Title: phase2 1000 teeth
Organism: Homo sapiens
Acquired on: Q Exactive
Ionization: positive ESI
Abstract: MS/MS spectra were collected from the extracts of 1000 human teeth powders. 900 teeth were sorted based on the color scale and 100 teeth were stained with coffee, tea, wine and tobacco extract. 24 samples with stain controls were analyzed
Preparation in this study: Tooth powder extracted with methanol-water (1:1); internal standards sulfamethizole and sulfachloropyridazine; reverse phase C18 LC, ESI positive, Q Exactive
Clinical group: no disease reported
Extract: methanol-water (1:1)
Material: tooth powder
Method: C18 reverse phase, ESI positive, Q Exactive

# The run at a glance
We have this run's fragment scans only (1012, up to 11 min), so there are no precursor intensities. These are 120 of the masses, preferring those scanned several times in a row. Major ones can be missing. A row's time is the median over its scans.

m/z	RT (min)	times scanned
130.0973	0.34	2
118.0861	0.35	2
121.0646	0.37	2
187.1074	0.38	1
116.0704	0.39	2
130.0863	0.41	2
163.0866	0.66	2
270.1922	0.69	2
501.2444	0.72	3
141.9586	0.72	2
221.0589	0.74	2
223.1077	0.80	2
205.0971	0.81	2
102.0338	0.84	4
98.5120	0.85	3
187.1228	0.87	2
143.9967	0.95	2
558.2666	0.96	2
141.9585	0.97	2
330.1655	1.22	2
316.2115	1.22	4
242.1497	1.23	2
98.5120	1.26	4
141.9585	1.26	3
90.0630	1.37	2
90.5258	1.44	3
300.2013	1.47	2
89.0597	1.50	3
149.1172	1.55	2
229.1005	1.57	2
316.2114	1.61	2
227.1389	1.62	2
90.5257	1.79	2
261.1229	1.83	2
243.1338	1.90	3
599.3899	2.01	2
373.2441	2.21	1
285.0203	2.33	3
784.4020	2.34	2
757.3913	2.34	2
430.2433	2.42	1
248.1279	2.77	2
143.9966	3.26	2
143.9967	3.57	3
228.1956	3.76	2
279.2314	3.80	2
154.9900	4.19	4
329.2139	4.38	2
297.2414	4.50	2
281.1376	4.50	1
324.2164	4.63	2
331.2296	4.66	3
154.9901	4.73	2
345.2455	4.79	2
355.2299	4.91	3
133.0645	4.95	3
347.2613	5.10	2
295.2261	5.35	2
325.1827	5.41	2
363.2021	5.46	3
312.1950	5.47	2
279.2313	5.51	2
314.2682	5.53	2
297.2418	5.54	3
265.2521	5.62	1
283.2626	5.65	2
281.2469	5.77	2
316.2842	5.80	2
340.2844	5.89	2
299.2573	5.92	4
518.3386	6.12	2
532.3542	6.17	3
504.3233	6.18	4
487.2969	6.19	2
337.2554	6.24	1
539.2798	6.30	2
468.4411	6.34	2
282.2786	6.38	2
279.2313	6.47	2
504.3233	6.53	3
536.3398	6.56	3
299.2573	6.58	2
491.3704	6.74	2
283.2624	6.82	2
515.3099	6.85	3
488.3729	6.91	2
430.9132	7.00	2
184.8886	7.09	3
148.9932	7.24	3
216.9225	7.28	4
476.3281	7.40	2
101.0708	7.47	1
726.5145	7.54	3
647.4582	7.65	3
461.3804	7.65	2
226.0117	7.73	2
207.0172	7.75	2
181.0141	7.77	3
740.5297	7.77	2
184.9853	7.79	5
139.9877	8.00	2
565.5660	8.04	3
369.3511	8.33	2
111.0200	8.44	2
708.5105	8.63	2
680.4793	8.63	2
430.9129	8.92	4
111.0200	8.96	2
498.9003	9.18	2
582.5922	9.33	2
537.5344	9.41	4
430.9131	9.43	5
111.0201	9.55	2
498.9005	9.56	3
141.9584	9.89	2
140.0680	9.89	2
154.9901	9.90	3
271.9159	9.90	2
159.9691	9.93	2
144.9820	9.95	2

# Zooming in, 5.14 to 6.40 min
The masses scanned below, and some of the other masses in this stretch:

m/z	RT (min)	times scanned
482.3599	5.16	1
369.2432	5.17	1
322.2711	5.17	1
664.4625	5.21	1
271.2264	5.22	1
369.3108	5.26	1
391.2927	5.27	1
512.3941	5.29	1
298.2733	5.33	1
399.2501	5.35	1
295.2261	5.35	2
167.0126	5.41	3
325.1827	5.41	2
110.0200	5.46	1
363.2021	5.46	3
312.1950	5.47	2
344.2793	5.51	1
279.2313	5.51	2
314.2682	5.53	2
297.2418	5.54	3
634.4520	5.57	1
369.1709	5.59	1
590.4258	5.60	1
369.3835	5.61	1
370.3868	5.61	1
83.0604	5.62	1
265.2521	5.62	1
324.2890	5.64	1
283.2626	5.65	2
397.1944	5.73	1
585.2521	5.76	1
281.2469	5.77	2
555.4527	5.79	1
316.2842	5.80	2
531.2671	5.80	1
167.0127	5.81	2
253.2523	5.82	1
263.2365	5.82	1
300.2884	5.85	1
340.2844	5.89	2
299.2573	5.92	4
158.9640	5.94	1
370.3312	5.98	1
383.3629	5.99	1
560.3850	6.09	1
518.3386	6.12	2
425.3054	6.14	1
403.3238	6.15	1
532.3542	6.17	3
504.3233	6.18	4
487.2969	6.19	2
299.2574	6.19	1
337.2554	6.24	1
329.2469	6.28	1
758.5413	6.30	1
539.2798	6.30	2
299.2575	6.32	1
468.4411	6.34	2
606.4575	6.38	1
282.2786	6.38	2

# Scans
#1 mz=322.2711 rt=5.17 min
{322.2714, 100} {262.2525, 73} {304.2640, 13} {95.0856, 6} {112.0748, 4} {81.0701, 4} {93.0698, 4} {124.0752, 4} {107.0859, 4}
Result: Composition C18H37NNaO2+; not identified further. This ion alone may not settle the call. Estimated probability 0.97.
Assigned peaks: 322.2714 = precursor; 262.2525 = C18H32N+; 112.0748 = C6H10NO+; 107.0859 = C8H11+; 95.0856 = C7H11+; 93.0698 = C7H9+; 81.0701 = C6H9+

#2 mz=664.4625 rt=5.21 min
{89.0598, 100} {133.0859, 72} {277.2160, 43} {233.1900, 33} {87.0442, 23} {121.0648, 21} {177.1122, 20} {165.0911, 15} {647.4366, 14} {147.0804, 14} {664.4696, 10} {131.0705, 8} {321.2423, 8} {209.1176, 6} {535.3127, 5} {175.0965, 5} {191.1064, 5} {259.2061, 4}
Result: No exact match. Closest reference: Nonoxynol-9, CCCCCCCCCc1ccc(OCCOCCOCCOCCOCCOCCOCCOCCOCCO)cc1 ([M+NH4]+ 634.4525), shifted by +30.0106 (+CH2O). Ion C34H66NO11+, neutral C34H62O11. The formula is firmer than the structure.
Assigned peaks: 664.4696 = precursor; 647.4366 = C34H63O11+; 321.2423 = C20H33O3+; 277.2160 = C18H29O2+; 209.1176 = C12H17O3+; 191.1064 = C12H15O2+; 177.1122 = C8H17O4+; 175.0965 = C8H15O4+; 165.0911 = C10H13O2+; 147.0804 = C10H11O+; 133.0859 = C6H13O3+; 131.0705 = C6H11O3+; 121.0648 = C8H9O+; 89.0598 = C4H9O2+; 87.0442 = C4H7O2+

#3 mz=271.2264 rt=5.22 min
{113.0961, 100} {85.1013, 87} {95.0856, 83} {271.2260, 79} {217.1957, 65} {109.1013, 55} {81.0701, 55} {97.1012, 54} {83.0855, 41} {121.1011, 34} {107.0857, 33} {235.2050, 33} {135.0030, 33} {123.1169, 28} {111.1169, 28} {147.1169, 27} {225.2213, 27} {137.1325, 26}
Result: Ion C16H31O3+, likely [M+H]+ of C16H30O3; structure open. Estimated probability 0.93.
Assigned peaks: 271.2260 = precursor; 235.2050 = C16H27O+; 225.2213 = C15H29O+; 217.1957 = C16H25+; 147.1169 = C11H15+; 137.1325 = C10H17+; 123.1169 = C9H15+; 121.1011 = C9H13+; 113.0961 = C7H13O+; 111.1169 = C8H15+; 109.1013 = C8H13+; 107.0857 = C8H11+; 97.1012 = C7H13+; 95.0856 = C7H11+; 85.1013 = C6H13+; 83.0855 = C6H11+; 81.0701 = C6H9+
Structure candidates for C16H30O3 [M+H]+, most likely first: 10-keto palmitic acid, CCCCCCC(=O)CCCCCCCCC(=O)O (27%); other (73%)

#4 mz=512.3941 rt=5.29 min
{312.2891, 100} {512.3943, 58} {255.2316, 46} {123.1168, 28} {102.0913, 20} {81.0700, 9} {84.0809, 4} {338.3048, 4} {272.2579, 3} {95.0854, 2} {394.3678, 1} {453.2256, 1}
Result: Best ion formula, uncertain: C29H54NO6+. Estimated probability 0.77.
Assigned peaks: 512.3943 = precursor; 312.2891 = C19H38NO2+; 255.2316 = C16H31O2+; 123.1168 = C9H15+; 102.0913 = C5H12NO+; 84.0809 = C5H10N+; 81.0700 = C6H9+

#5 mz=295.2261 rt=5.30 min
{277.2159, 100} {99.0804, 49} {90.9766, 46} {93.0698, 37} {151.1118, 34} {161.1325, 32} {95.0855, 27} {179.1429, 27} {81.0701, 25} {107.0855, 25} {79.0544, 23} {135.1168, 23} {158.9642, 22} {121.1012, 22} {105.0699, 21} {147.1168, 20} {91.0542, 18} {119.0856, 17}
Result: Composition C18H31O3+; not identified further. Estimated probability 1.00.
Assigned peaks: 277.2159 = C18H29O2+; 179.1429 = C12H19O+; 161.1325 = C12H17+; 151.1118 = C10H15O+; 147.1168 = C11H15+; 135.1168 = C10H15+; 121.1012 = C9H13+; 119.0856 = C9H11+; 107.0855 = C8H11+; 105.0699 = C8H9+; 99.0804 = C6H11O+; 95.0855 = C7H11+; 93.0698 = C7H9+; 91.0542 = C7H7+; 81.0701 = C6H9+; 79.0544 = C6H7+

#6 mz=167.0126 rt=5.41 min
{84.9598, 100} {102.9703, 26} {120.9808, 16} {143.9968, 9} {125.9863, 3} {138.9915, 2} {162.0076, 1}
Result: Reads as inorganic or metal-containing ion. Estimated probability 0.80.

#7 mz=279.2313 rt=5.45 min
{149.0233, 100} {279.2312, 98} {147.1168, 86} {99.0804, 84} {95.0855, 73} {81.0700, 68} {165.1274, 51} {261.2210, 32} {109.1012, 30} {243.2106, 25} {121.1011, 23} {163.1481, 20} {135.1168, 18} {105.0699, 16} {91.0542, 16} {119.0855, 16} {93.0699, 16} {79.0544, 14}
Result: Composition C18H31O2+; not identified further. Estimated probability 1.00. Class: Fatty Acyls.
Assigned peaks: 279.2312 = precursor; 261.2210 = C18H29O+; 243.2106 = C18H27+; 165.1274 = C11H17O+; 163.1481 = C12H19+; 147.1168 = C11H15+; 135.1168 = C10H15+; 121.1011 = C9H13+; 119.0855 = C9H11+; 109.1012 = C8H13+; 105.0699 = C8H9+; 99.0804 = C6H11O+; 95.0855 = C7H11+; 93.0699 = C7H9+; 91.0542 = C7H7+; 81.0700 = C6H9+; 79.0544 = C6H7+

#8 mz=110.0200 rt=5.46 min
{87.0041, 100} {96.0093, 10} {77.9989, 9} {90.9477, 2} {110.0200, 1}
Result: Reads as inorganic or metal-containing ion. Estimated probability 0.92.

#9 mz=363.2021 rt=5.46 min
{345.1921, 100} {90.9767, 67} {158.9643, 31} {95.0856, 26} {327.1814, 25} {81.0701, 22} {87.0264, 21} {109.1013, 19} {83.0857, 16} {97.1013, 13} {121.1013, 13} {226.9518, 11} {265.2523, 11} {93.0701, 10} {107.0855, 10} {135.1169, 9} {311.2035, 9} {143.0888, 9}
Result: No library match. No formula scored well. Precursor loses H2O to 345.1921, 2 H2O to 327.1814. By mass alone: 135.1169 C10H15+, 121.1013 C9H13+, 109.1013 C8H13+, 107.0855 C8H11+, 97.1013 C7H13+, 95.0856 C7H11+, 93.0701 C7H9+, 83.0857 C6H11+, 81.0701 C6H9+.

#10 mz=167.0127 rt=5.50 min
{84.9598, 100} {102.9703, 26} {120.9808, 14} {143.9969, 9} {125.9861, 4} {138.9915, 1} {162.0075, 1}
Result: Reads as inorganic or metal-containing ion. Estimated probability 0.80.

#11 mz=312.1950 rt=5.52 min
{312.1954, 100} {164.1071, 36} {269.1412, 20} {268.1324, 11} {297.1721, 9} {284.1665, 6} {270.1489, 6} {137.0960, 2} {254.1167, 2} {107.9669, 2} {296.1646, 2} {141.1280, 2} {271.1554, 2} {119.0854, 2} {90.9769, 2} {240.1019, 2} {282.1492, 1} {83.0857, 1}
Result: [M+H]+ of C20H25NO2; a weak lead is CC1=CC(=O)C(C(C)C)=CC1=Nc1cc(C(C)C)c(O)cc1C or something close to it. Estimated probability 0.51.
Assigned peaks: 312.1954 = precursor; 297.1721 = C19H23NO2+•; 296.1646 = C19H22NO2+; 282.1492 = C18H20NO2+; 270.1489 = C17H20NO2+; 269.1412 = C17H19NO2+•; 268.1324 = C17H18NO2+; 254.1167 = C16H16NO2+; 240.1019 = C15H14NO2+; 164.1071 = C10H14NO+; 141.1280 = C9H17O+; 137.0960 = C9H13O+; 119.0854 = C9H11+
Structure candidates for C20H25NO2 [M+H]+, most likely first: CC1=CC(=O)C(C(C)C)=CC1=Nc1cc(C(C)C)c(O)cc1C (41%); other (59%)

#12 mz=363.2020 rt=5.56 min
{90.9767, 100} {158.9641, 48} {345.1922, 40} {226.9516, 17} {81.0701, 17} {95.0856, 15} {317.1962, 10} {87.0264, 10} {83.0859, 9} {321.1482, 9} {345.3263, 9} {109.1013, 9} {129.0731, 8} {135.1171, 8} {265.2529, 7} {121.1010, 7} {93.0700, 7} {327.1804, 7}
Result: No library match. No formula scored well. Precursor loses H2O to 345.1922, CH2O2 to 317.1962. By mass alone: 135.1171 C10H15+, 121.1010 C9H13+, 109.1013 C8H13+, 95.0856 C7H11+, 93.0700 C7H9+, 83.0859 C6H11+, 81.0701 C6H9+.

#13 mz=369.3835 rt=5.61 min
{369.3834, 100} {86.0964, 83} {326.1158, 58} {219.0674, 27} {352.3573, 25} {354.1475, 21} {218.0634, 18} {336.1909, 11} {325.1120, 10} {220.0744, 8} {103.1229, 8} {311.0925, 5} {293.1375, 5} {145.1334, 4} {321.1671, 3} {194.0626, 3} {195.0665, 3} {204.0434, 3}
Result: Ion C23H49N2O+, likely [M+H]+ of C23H48N2O; structure open.

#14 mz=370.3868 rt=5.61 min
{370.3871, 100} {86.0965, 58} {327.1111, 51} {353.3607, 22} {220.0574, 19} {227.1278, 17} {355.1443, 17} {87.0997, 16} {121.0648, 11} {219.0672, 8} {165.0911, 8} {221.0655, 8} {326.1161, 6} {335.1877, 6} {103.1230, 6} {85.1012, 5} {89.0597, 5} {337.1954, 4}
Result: Composition C23H49N2O+; not identified further. What was isolated is the M+1 isotope of that ion.

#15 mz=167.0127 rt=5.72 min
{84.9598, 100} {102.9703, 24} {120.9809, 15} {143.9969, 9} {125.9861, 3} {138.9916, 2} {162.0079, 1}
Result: Reads as inorganic or metal-containing ion. Estimated probability 0.80.

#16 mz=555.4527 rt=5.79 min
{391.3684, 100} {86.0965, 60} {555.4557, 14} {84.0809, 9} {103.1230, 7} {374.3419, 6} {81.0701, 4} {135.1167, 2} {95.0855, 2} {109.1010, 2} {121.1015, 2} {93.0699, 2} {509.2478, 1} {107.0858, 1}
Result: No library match. Candidate ion formulas, none certain: C35H59N2O3+, score 0.33. By mass alone: 103.1230 C5H15N2+, 86.0965 C5H12N+, 84.0809 C5H10N+. Commonly read as 86.0965 (leucine or isoleucine immonium), though other structures fit.

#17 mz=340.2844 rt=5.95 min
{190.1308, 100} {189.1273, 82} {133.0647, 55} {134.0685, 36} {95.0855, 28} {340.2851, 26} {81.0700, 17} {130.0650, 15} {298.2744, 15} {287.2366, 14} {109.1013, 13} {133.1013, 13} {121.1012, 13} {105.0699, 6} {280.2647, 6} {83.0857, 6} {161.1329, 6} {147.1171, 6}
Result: Best ion formula, uncertain: C20H38NO3+. A better scan would help confirm this. Some main peaks are unassigned, so the spectrum may be mixed.

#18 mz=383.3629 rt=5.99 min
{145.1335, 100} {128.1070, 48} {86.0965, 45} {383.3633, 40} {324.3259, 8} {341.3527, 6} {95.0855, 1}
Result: Ion C23H47N2O2+, likely [M+H]+ of C23H46N2O2; structure open. Estimated probability 0.99.
Assigned peaks: 383.3633 = precursor; 341.3527 = C21H45N2O+; 324.3259 = C21H42NO+; 145.1335 = C7H17N2O+; 128.1070 = C7H14NO+; 86.0965 = C5H12N+
Structure candidates for C23H46N2O2 [M+H]+, most likely first: CCCCCCCCCCCCCCCC(=O)NCCCCCNC(C)=O (in silico) (19%); other (81%)

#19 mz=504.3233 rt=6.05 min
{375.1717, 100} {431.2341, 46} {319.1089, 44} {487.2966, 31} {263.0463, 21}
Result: Tentatively CC(C)(C)c1cc2c(c(C(C)(C)C)c1)OP(=O)(O)Oc1c(cc(C(C)(C)C)cc1C(C)(C)C)C2 (C29H43O4P, [M+NH4]+). Estimated probability 0.63.
Assigned peaks: 487.2966 = C29H44O4P+; 431.2341 = C25H36O4P+; 375.1717 = C21H28O4P+; 319.1089 = C17H20O4P+; 263.0463 = C13H12O4P+
Structure candidates for C29H43O4P [M+NH4]+, most likely first: CC(C)(C)c1cc2c(c(C(C)(C)C)c1)OP(=O)(O)Oc1c(cc(C(C)(C)C)cc1C(C)(C)C)C2 (63%); other (37%)

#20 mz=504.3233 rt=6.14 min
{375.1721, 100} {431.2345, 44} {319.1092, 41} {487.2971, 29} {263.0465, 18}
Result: Tentatively CC(C)(C)c1cc2c(c(C(C)(C)C)c1)OP(=O)(O)Oc1c(cc(C(C)(C)C)cc1C(C)(C)C)C2 (C29H43O4P, [M+NH4]+). Estimated probability 0.63.
Assigned peaks: 487.2971 = C29H44O4P+; 431.2345 = C25H36O4P+; 375.1721 = C21H28O4P+; 319.1092 = C17H20O4P+; 263.0465 = C13H12O4P+
Structure candidates for C29H43O4P [M+NH4]+, most likely first: CC(C)(C)c1cc2c(c(C(C)(C)C)c1)OP(=O)(O)Oc1c(cc(C(C)(C)C)cc1C(C)(C)C)C2 (63%); other (37%)

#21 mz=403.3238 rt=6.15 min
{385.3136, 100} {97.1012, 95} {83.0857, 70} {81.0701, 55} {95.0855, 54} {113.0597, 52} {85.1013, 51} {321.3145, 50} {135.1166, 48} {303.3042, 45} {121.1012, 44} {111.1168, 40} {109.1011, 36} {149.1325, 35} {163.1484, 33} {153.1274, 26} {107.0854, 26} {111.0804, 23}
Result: Formula only (level 4): C23H46O3S, [M+H]+.
Assigned peaks: 385.3136 = C23H45O2S+; 321.3145 = C22H41O+; 303.3042 = C22H39+; 163.1484 = C12H19+; 153.1274 = C10H17O+; 149.1325 = C11H17+; 135.1166 = C10H15+; 121.1012 = C9H13+; 113.0597 = C6H9O2+; 111.1168 = C8H15+; 111.0804 = C7H11O+; 109.1011 = C8H13+; 107.0854 = C8H11+; 97.1012 = C7H13+; 95.0855 = C7H11+; 85.1013 = C6H13+; 83.0857 = C6H11+; 81.0701 = C6H9+

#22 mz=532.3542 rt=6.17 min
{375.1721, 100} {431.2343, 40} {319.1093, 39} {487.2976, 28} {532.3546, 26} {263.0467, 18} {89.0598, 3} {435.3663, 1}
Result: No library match. Candidate ion formulas, none certain: C31H51NO4P+, score 0.41. Precursor loses C2H7N to 487.2976.

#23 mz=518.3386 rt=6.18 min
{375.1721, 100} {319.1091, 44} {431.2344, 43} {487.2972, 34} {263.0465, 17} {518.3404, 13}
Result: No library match. Candidate ion formulas, none certain: C30H49NO4P+, score 0.39. Precursor loses CH5N to 487.2972.

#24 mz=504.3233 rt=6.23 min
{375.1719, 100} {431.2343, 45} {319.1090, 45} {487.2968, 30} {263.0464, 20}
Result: Tentatively CC(C)(C)c1cc2c(c(C(C)(C)C)c1)OP(=O)(O)Oc1c(cc(C(C)(C)C)cc1C(C)(C)C)C2 (C29H43O4P, [M+NH4]+). Estimated probability 0.63.
Assigned peaks: 487.2968 = C29H44O4P+; 431.2343 = C25H36O4P+; 375.1719 = C21H28O4P+; 319.1090 = C17H20O4P+; 263.0464 = C13H12O4P+
Structure candidates for C29H43O4P [M+NH4]+, most likely first: CC(C)(C)c1cc2c(c(C(C)(C)C)c1)OP(=O)(O)Oc1c(cc(C(C)(C)C)cc1C(C)(C)C)C2 (63%); other (37%)

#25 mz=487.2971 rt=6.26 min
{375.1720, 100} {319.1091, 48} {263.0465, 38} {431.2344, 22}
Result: This mass peaks at the same time as that of scan 19, and the two masses fit one molecule, C29H43O4P, as [M+NH4]+ there and [M+H]+ here. Tentatively CC(C)(C)c1cc2c(c(C(C)(C)C)c1)OP(=O)(O)Oc1c(cc(C(C)(C)C)cc1C(C)(C)C)C2 (C29H43O4P, [M+H]+). Estimated probability 0.54. Class: Organic phosphoric acids and derivatives.
Assigned peaks: 431.2344 = C25H36O4P+; 375.1720 = C21H28O4P+; 319.1091 = C17H20O4P+; 263.0465 = C13H12O4P+
Structure candidates for C29H43O4P [M+H]+, most likely first: CC(C)(C)c1cc2c(c(C(C)(C)C)c1)OP(=O)(O)Oc1c(cc(C(C)(C)C)cc1C(C)(C)C)C2 (54%); CC(C)(C)c1ccc2c(C(C)(C)C)c1Cc1c(C(C)(C)C)ccc(c1C(C)(C)C)OP(=O)(O)O2 (4%); COP1(=O)Oc2c(cc(C(C)(C)C)cc2C(C)(C)C)-c2cc(C(C)(C)C)cc(C(C)(C)C)c2O1 (4%); CC(C)(C)c1cc2c(c(C(C)(C)C)c1)Cc1c(cc(C(C)(C)C)cc1C(C)(C)C)OP(=O)(O)O2 (4%); other (34%)

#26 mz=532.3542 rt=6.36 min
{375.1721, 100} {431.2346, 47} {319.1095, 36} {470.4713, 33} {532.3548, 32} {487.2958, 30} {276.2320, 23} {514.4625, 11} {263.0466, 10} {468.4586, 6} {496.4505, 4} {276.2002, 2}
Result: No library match. Candidate ion formulas, none certain: C31H51NO4P+, score 0.26. Precursor loses C2H7N to 487.2958.

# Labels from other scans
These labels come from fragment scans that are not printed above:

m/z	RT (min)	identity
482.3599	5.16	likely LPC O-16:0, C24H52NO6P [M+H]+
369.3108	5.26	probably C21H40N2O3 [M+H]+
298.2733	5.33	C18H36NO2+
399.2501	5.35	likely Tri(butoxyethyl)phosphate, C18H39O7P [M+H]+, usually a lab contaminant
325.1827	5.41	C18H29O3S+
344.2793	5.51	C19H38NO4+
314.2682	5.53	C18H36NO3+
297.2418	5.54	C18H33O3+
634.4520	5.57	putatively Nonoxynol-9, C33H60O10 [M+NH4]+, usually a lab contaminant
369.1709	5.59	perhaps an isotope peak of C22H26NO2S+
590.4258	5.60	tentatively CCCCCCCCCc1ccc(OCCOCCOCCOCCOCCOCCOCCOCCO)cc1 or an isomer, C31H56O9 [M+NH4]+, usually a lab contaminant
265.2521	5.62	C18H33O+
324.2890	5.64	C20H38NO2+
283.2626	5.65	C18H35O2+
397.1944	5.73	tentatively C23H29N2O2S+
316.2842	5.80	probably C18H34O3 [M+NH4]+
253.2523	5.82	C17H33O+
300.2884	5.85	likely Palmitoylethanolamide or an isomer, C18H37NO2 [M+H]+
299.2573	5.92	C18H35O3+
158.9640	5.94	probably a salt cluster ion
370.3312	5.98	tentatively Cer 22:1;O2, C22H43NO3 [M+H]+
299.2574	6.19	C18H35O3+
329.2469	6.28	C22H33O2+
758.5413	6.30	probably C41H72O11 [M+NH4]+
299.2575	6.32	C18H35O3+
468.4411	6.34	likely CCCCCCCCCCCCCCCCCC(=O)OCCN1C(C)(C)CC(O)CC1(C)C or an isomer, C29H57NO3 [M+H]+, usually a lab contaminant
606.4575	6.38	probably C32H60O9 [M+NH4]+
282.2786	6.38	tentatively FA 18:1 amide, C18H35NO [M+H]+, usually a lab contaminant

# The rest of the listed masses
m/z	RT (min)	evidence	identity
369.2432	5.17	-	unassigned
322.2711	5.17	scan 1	probably C18H37NNaO2+
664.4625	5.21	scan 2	probably C34H62O11 [M+NH4]+
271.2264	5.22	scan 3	probably C16H30O3 [M+H]+
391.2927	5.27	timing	probably [M+Na]+ of the molecule that gives 369.3108 (C21H40N2O3)
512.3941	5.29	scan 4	tentatively C29H54NO6+
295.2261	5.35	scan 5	C18H31O3+
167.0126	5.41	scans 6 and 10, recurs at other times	probably an inorganic or metal-containing ion (perhaps background, or a peak's tail)
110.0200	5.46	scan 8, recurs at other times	probably an inorganic or metal-containing ion (perhaps background, or a peak's tail)
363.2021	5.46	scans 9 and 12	unassigned
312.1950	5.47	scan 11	tentatively CC1=CC(=O)C(C(C)C)=CC1=Nc1cc(C(C)C)c(O)cc1C or an isomer, C20H25NO2 [M+H]+
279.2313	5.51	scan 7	C18H31O2+
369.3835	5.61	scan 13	probably C23H48N2O [M+H]+
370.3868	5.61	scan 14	perhaps an isotope peak of C23H49N2O+
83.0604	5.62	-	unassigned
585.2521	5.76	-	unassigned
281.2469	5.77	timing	probably [M+H-H2O]+ of the molecule that gives 316.2842 (C18H34O3)
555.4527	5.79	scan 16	unassigned
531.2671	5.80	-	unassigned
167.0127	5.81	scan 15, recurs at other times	probably an inorganic or metal-containing ion (perhaps background, or a peak's tail)
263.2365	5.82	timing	probably [M+H-2H2O]+ of the molecule that gives 316.2842 (C18H34O3)
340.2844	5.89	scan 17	tentatively C20H38NO3+ (the spectrum may be mixed)
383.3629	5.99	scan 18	probably C23H46N2O2 [M+H]+
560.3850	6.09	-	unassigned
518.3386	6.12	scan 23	unassigned
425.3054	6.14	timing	probably [M+Na]+ of the molecule that gives 403.3238 (C23H46O3S)
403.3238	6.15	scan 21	probably C23H46O3S [M+H]+
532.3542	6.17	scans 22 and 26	unassigned
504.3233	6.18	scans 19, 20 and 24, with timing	probably [M+NH4]+ of the molecule that gives 487.2969 (C29H43O4P), usually a lab contaminant
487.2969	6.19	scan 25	tentatively CC(C)(C)c1cc2c(c(C(C)(C)C)c1)OP(=O)(O)Oc1c(cc(C(C)(C)C)cc1C(C)(C)C)C2, C29H43O4P [M+H]+, usually a lab contaminant
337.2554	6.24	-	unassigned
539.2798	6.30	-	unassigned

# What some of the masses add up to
- At 5.26 min, 2 masses probably come from one molecule, C21H40N2O3: 369.3108 [M+H]+ and 391.2927 [M+Na]+.
- At 5.80 min, 3 masses probably come from one molecule, C18H34O3: 316.2842 [M+NH4]+, 281.2469 [M+H-H2O]+ and 263.2365 [M+H-2H2O]+.
- At 6.15 min, 2 masses probably come from one molecule, C23H46O3S: 403.3238 [M+H]+ and 425.3054 [M+Na]+.
- At 6.19 min, 2 masses probably come from one molecule, tentatively CC(C)(C)c1cc2c(c(C(C)(C)C)c1)OP(=O)(O)Oc1c(cc(C(C)(C)C)cc1C(C)(C)C)C2 (C29H43O4P), usually a lab contaminant: 487.2969 [M+H]+ and 504.3233 [M+NH4]+.